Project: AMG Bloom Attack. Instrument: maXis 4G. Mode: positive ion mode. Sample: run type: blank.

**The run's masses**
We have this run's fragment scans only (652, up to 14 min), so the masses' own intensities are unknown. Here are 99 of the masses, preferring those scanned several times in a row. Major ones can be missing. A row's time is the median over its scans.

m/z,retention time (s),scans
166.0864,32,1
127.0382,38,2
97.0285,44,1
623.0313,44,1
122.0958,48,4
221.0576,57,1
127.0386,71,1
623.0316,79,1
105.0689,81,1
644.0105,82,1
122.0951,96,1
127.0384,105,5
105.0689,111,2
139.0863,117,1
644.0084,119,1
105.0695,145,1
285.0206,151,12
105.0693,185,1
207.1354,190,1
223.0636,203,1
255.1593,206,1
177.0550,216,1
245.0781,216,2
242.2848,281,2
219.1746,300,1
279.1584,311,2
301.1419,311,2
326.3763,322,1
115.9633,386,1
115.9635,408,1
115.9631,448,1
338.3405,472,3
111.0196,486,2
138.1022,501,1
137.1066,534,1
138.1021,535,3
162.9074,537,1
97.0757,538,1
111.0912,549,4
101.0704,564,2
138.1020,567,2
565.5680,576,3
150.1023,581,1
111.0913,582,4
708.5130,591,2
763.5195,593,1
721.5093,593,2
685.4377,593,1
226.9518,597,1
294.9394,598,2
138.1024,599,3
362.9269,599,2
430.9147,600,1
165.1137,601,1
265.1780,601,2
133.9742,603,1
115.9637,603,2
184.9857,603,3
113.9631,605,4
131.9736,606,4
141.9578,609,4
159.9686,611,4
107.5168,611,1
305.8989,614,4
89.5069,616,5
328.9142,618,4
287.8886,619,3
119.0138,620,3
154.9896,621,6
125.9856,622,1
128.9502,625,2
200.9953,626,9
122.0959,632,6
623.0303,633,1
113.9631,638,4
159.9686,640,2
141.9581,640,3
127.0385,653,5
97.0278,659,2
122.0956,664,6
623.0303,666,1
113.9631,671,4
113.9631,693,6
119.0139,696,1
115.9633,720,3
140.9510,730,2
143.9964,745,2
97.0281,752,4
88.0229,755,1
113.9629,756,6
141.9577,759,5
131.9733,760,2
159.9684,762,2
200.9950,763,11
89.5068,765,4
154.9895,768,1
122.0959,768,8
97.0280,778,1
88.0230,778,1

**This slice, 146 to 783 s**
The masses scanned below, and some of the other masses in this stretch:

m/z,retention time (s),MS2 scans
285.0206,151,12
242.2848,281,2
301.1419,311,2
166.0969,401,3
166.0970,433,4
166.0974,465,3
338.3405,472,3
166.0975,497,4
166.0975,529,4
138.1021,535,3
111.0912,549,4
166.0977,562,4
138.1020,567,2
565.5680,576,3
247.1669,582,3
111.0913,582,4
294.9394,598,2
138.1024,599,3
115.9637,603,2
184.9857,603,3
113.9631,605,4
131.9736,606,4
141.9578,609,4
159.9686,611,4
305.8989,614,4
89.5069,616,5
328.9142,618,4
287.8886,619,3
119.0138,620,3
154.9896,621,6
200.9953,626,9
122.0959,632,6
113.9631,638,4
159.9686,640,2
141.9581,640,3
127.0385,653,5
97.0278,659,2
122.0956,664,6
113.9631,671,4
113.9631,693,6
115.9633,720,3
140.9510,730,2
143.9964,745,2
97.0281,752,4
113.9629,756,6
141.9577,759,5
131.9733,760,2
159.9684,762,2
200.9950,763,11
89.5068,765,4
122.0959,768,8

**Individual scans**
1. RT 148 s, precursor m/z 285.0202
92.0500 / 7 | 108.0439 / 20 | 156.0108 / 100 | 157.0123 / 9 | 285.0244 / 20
C10H9ClN4O2S, seen as [M+H]+. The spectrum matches Sulfachloropyridazine, Nc1ccc(S(=O)(=O)Nc2ccc(Cl)nn2)cc1 (MSI level 2). The spectrum does not separate it from Sulfaclozine (Nc1ccc(S(=O)(=O)Nc2cncc(Cl)n2)cc1). Compound class: Benzenoids / Benzene and substituted derivatives.
Annotated peaks:
  156.0108 C6H6NO2S+
  108.0439 C6H6NO+
  92.0500 C6H6N+

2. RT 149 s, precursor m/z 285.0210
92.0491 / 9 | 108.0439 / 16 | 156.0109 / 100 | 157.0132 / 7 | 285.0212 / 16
Sulfachloropyridazine, Nc1ccc(S(=O)(=O)Nc2ccc(Cl)nn2)cc1; C10H9ClN4O2S, [M+H]+. No standard was run. Class: Benzene and substituted derivatives.
Annotated peaks:
  285.0212 C10H10ClN4O2S+ (precursor)
  156.0109 C6H6NO2S+
  108.0439 C6H6NO+
  92.0491 C6H6N+
Structure candidates for C10H9ClN4O2S [M+H]+, most likely first:
  Sulfachloropyridazine, Nc1ccc(S(=O)(=O)Nc2ccc(Cl)nn2)cc1 (0.90)
  Sulfaclozine, Nc1ccc(S(=O)(=O)Nc2cncc(Cl)n2)cc1 (0.04)
  something else (0.06)

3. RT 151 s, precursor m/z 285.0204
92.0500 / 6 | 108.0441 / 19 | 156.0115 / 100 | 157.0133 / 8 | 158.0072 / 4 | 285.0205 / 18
Sulfachloropyridazine, Nc1ccc(S(=O)(=O)Nc2ccc(Cl)nn2)cc1; C10H9ClN4O2S, [M+H]+. No standard was run.
Annotated peaks:
  285.0205 C10H10ClN4O2S+ (precursor)
  156.0115 C6H6NO2S+
  108.0441 C6H6NO+
  92.0500 C6H6N+
Structure candidates for C10H9ClN4O2S [M+H]+, most likely first:
  Sulfachloropyridazine, Nc1ccc(S(=O)(=O)Nc2ccc(Cl)nn2)cc1 (0.91)
  Sulfaclozine, Nc1ccc(S(=O)(=O)Nc2cncc(Cl)n2)cc1 (0.04)
  something else (0.05)

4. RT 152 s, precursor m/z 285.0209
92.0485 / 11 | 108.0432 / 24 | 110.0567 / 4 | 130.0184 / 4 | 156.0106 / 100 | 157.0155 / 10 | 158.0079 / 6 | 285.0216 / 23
C10H9ClN4O2S, seen as [M+H]+. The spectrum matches Sulfachloropyridazine, Nc1ccc(S(=O)(=O)Nc2ccc(Cl)nn2)cc1 (MSI level 2). The spectrum does not separate it from Sulfaclozine (Nc1ccc(S(=O)(=O)Nc2cncc(Cl)n2)cc1).
Annotated peaks:
  285.0216 C10H10ClN4O2S+ (precursor)
  156.0106 C6H6NO2S+
  108.0432 C6H6NO+
  92.0485 C6H6N+

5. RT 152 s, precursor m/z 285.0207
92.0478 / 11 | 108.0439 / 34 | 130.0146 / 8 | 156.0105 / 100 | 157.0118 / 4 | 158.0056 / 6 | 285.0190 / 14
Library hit: Sulfachloropyridazine; C10H9ClN4O2S; [M+H]+; c1(N)ccc(S(=O)(=O)Nc2ccc(Cl)nn2)cc1. The spectrum does not separate it from Sulfaclozine (Nc1ccc(S(=O)(=O)Nc2cncc(Cl)n2)cc1).
Annotated peaks:
  285.0190 C10H10ClN4O2S+ (precursor)
  156.0105 C6H6NO2S+
  108.0439 C6H6NO+
  92.0478 C6H6N+

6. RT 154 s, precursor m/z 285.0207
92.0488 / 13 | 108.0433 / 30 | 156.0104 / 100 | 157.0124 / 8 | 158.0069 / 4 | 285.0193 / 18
Level 2: Sulfachloropyridazine | C10H9ClN4O2S | [M+H]+ | Nc1ccc(S(=O)(=O)Nc2ccc(Cl)nn2)cc1 The isomer Sulfaclozine (Nc1ccc(S(=O)(=O)Nc2cncc(Cl)n2)cc1) fits about as well. (Benzenoids / Benzene and substituted derivatives).
Annotated peaks:
  285.0193 C10H10ClN4O2S+ (precursor)
  156.0104 C6H6NO2S+
  108.0433 C6H6NO+
  92.0488 C6H6N+

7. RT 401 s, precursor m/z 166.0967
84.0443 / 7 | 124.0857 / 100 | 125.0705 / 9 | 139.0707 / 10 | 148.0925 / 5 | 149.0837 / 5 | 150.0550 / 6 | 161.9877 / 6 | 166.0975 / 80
C8H12N3O+; most likely C8H11N3O as [M+H]+. No structure assigned. Class: Organonitrogen compounds.
Annotated peaks:
  166.0975 C8H12N3O+ (precursor)
  125.0705 C6H9N2O+ loss of C2H3N
  124.0857 C6H10N3+ loss of C2H2O
  84.0443 C4H6NO+ loss of C4H6N2
Structure candidates for C8H11N3O [M+H]+, most likely first:
  N-(4,6-dimethylpyrimidin-2-yl)acetamide, CC(=O)Nc1nc(C)cc(C)n1 (0.05)
  N-(2,5-dimethylpyrimidin-4-yl)acetamide, CC(=O)Nc1nc(C)ncc1C (in silico) (0.05)
  something else (0.90)

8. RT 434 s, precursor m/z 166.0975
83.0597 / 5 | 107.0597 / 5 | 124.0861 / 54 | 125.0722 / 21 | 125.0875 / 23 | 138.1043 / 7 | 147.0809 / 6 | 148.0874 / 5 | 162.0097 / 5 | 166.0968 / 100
Composition C8H12N3O+; not identified further. Class: Organonitrogen compounds.
Annotated peaks:
  166.0968 C8H12N3O+ (precursor)
  148.0874 C8H10N3+ loss of H2O
  125.0722 C6H9N2O+ loss of C2H3N
  124.0861 C6H10N3+ loss of C2H2O
  107.0597 C6H7N2+ loss of C2H5NO
  83.0597 C4H7N2+ loss of C4H5NO

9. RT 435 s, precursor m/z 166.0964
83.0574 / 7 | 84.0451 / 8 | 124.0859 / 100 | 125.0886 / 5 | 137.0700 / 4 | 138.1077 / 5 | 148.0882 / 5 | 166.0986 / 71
C8H12N3O+; most likely C8H11N3O as [M+H]+. No structure assigned. Class: Organonitrogen compounds.
Annotated peaks:
  166.0986 C8H12N3O+ (precursor)
  148.0882 C8H10N3+ loss of H2O
  137.0700 C7H9N2O+ loss of CH3N
  124.0859 C6H10N3+ loss of C2H2O
  84.0451 C4H6NO+ loss of C4H6N2
Structure candidates for C8H11N3O [M+H]+, most likely first:
  N-(4,6-dimethylpyrimidin-2-yl)acetamide, CC(=O)Nc1nc(C)cc(C)n1 (0.05)
  N-(2,5-dimethylpyrimidin-4-yl)acetamide, CC(=O)Nc1nc(C)ncc1C (in silico) (0.05)
  something else (0.90)

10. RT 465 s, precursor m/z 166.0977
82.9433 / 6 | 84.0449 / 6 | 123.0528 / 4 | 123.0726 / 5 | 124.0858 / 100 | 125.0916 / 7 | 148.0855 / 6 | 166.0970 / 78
C8H12N3O+; most likely C8H11N3O as [M+H]+. No structure assigned.
Annotated peaks:
  166.0970 C8H12N3O+ (precursor)
  148.0855 C8H10N3+ loss of H2O
  124.0858 C6H10N3+ loss of C2H2O
  84.0449 C4H6NO+ loss of C4H6N2
Structure candidates for C8H11N3O [M+H]+, most likely first:
  N-(4,6-dimethylpyrimidin-2-yl)acetamide, CC(=O)Nc1nc(C)cc(C)n1 (0.05)
  N-(2,5-dimethylpyrimidin-4-yl)acetamide, CC(=O)Nc1nc(C)ncc1C (in silico) (0.05)
  something else (0.90)

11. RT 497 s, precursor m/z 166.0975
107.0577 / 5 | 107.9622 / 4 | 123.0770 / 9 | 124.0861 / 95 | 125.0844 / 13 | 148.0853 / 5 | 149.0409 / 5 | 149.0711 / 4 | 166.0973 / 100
C8H12N3O+; most likely C8H11N3O as [M+H]+. No structure assigned. Class: Organonitrogen compounds.
Annotated peaks:
  166.0973 C8H12N3O+ (precursor)
  149.0711 C8H9N2O+ loss of NH3
  148.0853 C8H10N3+ loss of H2O
  124.0861 C6H10N3+ loss of C2H2O
Structure candidates for C8H11N3O [M+H]+, most likely first:
  N-(2,5-dimethylpyrimidin-4-yl)acetamide, CC(=O)Nc1nc(C)ncc1C (in silico) (0.08)
  N-(2,6-dimethylpyrimidin-4-yl)acetamide, CC(=O)Nc1cc(C)nc(C)n1 (in silico) (0.06)
  N-(4,6-dimethylpyrimidin-2-yl)acetamide, CC(=O)Nc1nc(C)cc(C)n1 (0.06)
  something else (0.80)

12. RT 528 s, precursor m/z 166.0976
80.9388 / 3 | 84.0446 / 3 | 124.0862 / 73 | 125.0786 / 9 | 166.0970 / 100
C8H12N3O+; most likely C8H11N3O as [M+H]+. No structure assigned. Class: Organonitrogen compounds.
Annotated peaks:
  166.0970 C8H12N3O+ (precursor)
  124.0862 C6H10N3+ loss of C2H2O
  84.0446 C4H6NO+ loss of C4H6N2
Structure candidates for C8H11N3O [M+H]+, most likely first:
  N-(4,6-dimethylpyrimidin-2-yl)acetamide, CC(=O)Nc1nc(C)cc(C)n1 (0.05)
  N-(2,5-dimethylpyrimidin-4-yl)acetamide, CC(=O)Nc1nc(C)ncc1C (in silico) (0.05)
  something else (0.90)

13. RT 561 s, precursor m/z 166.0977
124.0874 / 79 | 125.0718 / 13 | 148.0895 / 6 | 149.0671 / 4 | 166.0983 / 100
C8H12N3O+; most likely C8H11N3O as [M+H]+. No structure assigned.
Annotated peaks:
  166.0983 C8H12N3O+ (precursor)
  125.0718 C6H9N2O+ loss of C2H3N
  124.0874 C6H10N3+ loss of C2H2O
Structure candidates for C8H11N3O [M+H]+, most likely first:
  N-(4,6-dimethylpyrimidin-2-yl)acetamide, CC(=O)Nc1nc(C)cc(C)n1 (0.05)
  N-(2,5-dimethylpyrimidin-4-yl)acetamide, CC(=O)Nc1nc(C)ncc1C (in silico) (0.05)
  something else (0.90)

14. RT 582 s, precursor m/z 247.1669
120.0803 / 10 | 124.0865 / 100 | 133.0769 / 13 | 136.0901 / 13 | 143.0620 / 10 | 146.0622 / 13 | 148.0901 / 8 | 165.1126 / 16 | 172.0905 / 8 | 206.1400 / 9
Composition C12H19N6+; not identified further.
Annotated peaks:
  206.1400 C10H16N5+ loss of C2H3N
  165.1126 C8H13N4+ loss of C4H6N2
  133.0769 C8H9N2+
  124.0865 C6H10N3+
  120.0803 C8H10N+

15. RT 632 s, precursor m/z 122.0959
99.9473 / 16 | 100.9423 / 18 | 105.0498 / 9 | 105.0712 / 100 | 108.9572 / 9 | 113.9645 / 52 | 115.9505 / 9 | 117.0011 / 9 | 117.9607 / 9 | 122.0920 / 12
Composition C8H12N+; not identified further.
Annotated peaks:
  105.0712 C8H9+ loss of NH3

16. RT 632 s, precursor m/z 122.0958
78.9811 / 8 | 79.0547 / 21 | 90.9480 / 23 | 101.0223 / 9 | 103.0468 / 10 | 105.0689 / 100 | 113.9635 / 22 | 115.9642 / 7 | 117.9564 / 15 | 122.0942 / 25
Composition C8H12N+; not identified further. Class: Benzene and substituted derivatives.
Annotated peaks:
  105.0689 C8H9+ loss of NH3
  79.0547 C6H7+ loss of C2H5N

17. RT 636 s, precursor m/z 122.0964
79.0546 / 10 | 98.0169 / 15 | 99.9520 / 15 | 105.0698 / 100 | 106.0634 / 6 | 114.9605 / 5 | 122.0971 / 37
Composition C8H12N+; not identified further. Class: Benzene and substituted derivatives.
Annotated peaks:
  122.0971 C8H12N+ (precursor)
  106.0634 C7H8N+ loss of CH4
  105.0698 C8H9+ loss of NH3
  79.0546 C6H7+ loss of C2H5N

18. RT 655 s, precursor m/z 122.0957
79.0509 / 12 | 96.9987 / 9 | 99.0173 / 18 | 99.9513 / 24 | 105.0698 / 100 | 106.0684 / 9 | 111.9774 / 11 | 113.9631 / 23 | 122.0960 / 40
Composition C8H12N+; not identified further. Class: Benzene and substituted derivatives.
Annotated peaks:
  122.0960 C8H12N+ (precursor)
  105.0698 C8H9+ loss of NH3

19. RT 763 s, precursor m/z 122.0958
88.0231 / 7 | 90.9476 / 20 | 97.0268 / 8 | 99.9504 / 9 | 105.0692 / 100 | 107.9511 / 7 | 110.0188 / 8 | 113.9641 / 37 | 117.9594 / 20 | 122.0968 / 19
Composition C8H12N+; not identified further. Class: Benzene and substituted derivatives.
Annotated peaks:
  122.0968 C8H12N+ (precursor)
  105.0692 C8H9+ loss of NH3

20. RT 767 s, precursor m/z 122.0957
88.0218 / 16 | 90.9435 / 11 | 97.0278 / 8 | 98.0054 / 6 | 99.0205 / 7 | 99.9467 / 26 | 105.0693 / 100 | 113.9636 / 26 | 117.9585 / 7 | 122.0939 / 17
Composition C8H12N+; not identified further. Class: Benzene and substituted derivatives.
Annotated peaks:
  105.0693 C8H9+ loss of NH3

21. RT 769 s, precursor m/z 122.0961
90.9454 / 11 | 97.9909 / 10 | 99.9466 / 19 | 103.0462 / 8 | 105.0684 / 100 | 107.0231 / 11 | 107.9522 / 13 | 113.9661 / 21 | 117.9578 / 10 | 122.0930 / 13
Composition C8H12N+; not identified further. Class: Benzene and substituted derivatives.
Annotated peaks:
  105.0684 C8H9+ loss of NH3

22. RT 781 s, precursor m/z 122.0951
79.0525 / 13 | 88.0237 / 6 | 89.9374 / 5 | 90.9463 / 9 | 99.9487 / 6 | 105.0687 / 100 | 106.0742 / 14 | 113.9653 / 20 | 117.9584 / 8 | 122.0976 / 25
Composition C8H12N+; not identified further. Class: Benzene and substituted derivatives.
Annotated peaks:
  122.0976 C8H12N+ (precursor)
  105.0687 C8H9+ loss of NH3
  79.0525 C6H7+ loss of C2H5N

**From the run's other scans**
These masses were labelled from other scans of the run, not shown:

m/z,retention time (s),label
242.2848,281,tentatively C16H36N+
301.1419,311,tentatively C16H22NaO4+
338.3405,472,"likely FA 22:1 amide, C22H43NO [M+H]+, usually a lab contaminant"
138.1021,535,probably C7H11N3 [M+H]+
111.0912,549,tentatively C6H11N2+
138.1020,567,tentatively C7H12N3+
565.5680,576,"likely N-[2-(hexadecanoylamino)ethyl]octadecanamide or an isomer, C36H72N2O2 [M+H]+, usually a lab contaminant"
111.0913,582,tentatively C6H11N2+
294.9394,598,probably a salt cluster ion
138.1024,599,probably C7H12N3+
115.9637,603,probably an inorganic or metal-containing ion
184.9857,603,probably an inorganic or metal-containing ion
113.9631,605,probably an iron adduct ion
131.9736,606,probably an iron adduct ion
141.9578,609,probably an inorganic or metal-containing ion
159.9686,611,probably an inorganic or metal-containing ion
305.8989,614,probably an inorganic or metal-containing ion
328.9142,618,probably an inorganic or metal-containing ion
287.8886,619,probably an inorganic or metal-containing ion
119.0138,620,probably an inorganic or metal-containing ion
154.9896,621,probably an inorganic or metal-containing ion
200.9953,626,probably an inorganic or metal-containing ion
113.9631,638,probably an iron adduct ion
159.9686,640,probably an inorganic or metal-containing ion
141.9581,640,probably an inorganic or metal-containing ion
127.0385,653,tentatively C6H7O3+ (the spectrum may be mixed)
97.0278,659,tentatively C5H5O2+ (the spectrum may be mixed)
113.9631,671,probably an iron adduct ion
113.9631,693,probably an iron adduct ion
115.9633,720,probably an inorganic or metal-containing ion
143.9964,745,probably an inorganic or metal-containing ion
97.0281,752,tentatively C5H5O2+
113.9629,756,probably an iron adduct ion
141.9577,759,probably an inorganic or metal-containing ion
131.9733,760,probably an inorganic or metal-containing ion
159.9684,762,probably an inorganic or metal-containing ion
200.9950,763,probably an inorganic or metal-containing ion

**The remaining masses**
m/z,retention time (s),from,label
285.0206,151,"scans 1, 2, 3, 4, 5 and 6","putatively Sulfachloropyridazine or an isomer, C10H9ClN4O2S [M+H]+, often an added standard"
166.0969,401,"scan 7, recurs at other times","probably C8H11N3O [M+H]+ (perhaps background, or a peak's tail)"
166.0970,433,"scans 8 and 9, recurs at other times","probably C8H11N3O [M+H]+ (perhaps background, or a peak's tail)"
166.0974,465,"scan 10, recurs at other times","probably C8H11N3O [M+H]+ (perhaps background, or a peak's tail)"
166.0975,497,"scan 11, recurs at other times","probably C8H11N3O [M+H]+ (perhaps background, or a peak's tail)"
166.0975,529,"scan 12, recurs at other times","probably C8H11N3O [M+H]+ (perhaps background, or a peak's tail)"
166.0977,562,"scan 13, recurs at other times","probably C8H11N3O [M+H]+ (perhaps background, or a peak's tail)"
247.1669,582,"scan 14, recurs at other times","C12H19N6+ (perhaps background, or a peak's tail)"
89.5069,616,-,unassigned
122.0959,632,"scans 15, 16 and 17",C8H12N+
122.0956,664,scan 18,C8H12N+
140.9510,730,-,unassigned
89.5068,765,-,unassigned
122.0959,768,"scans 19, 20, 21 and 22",C8H12N+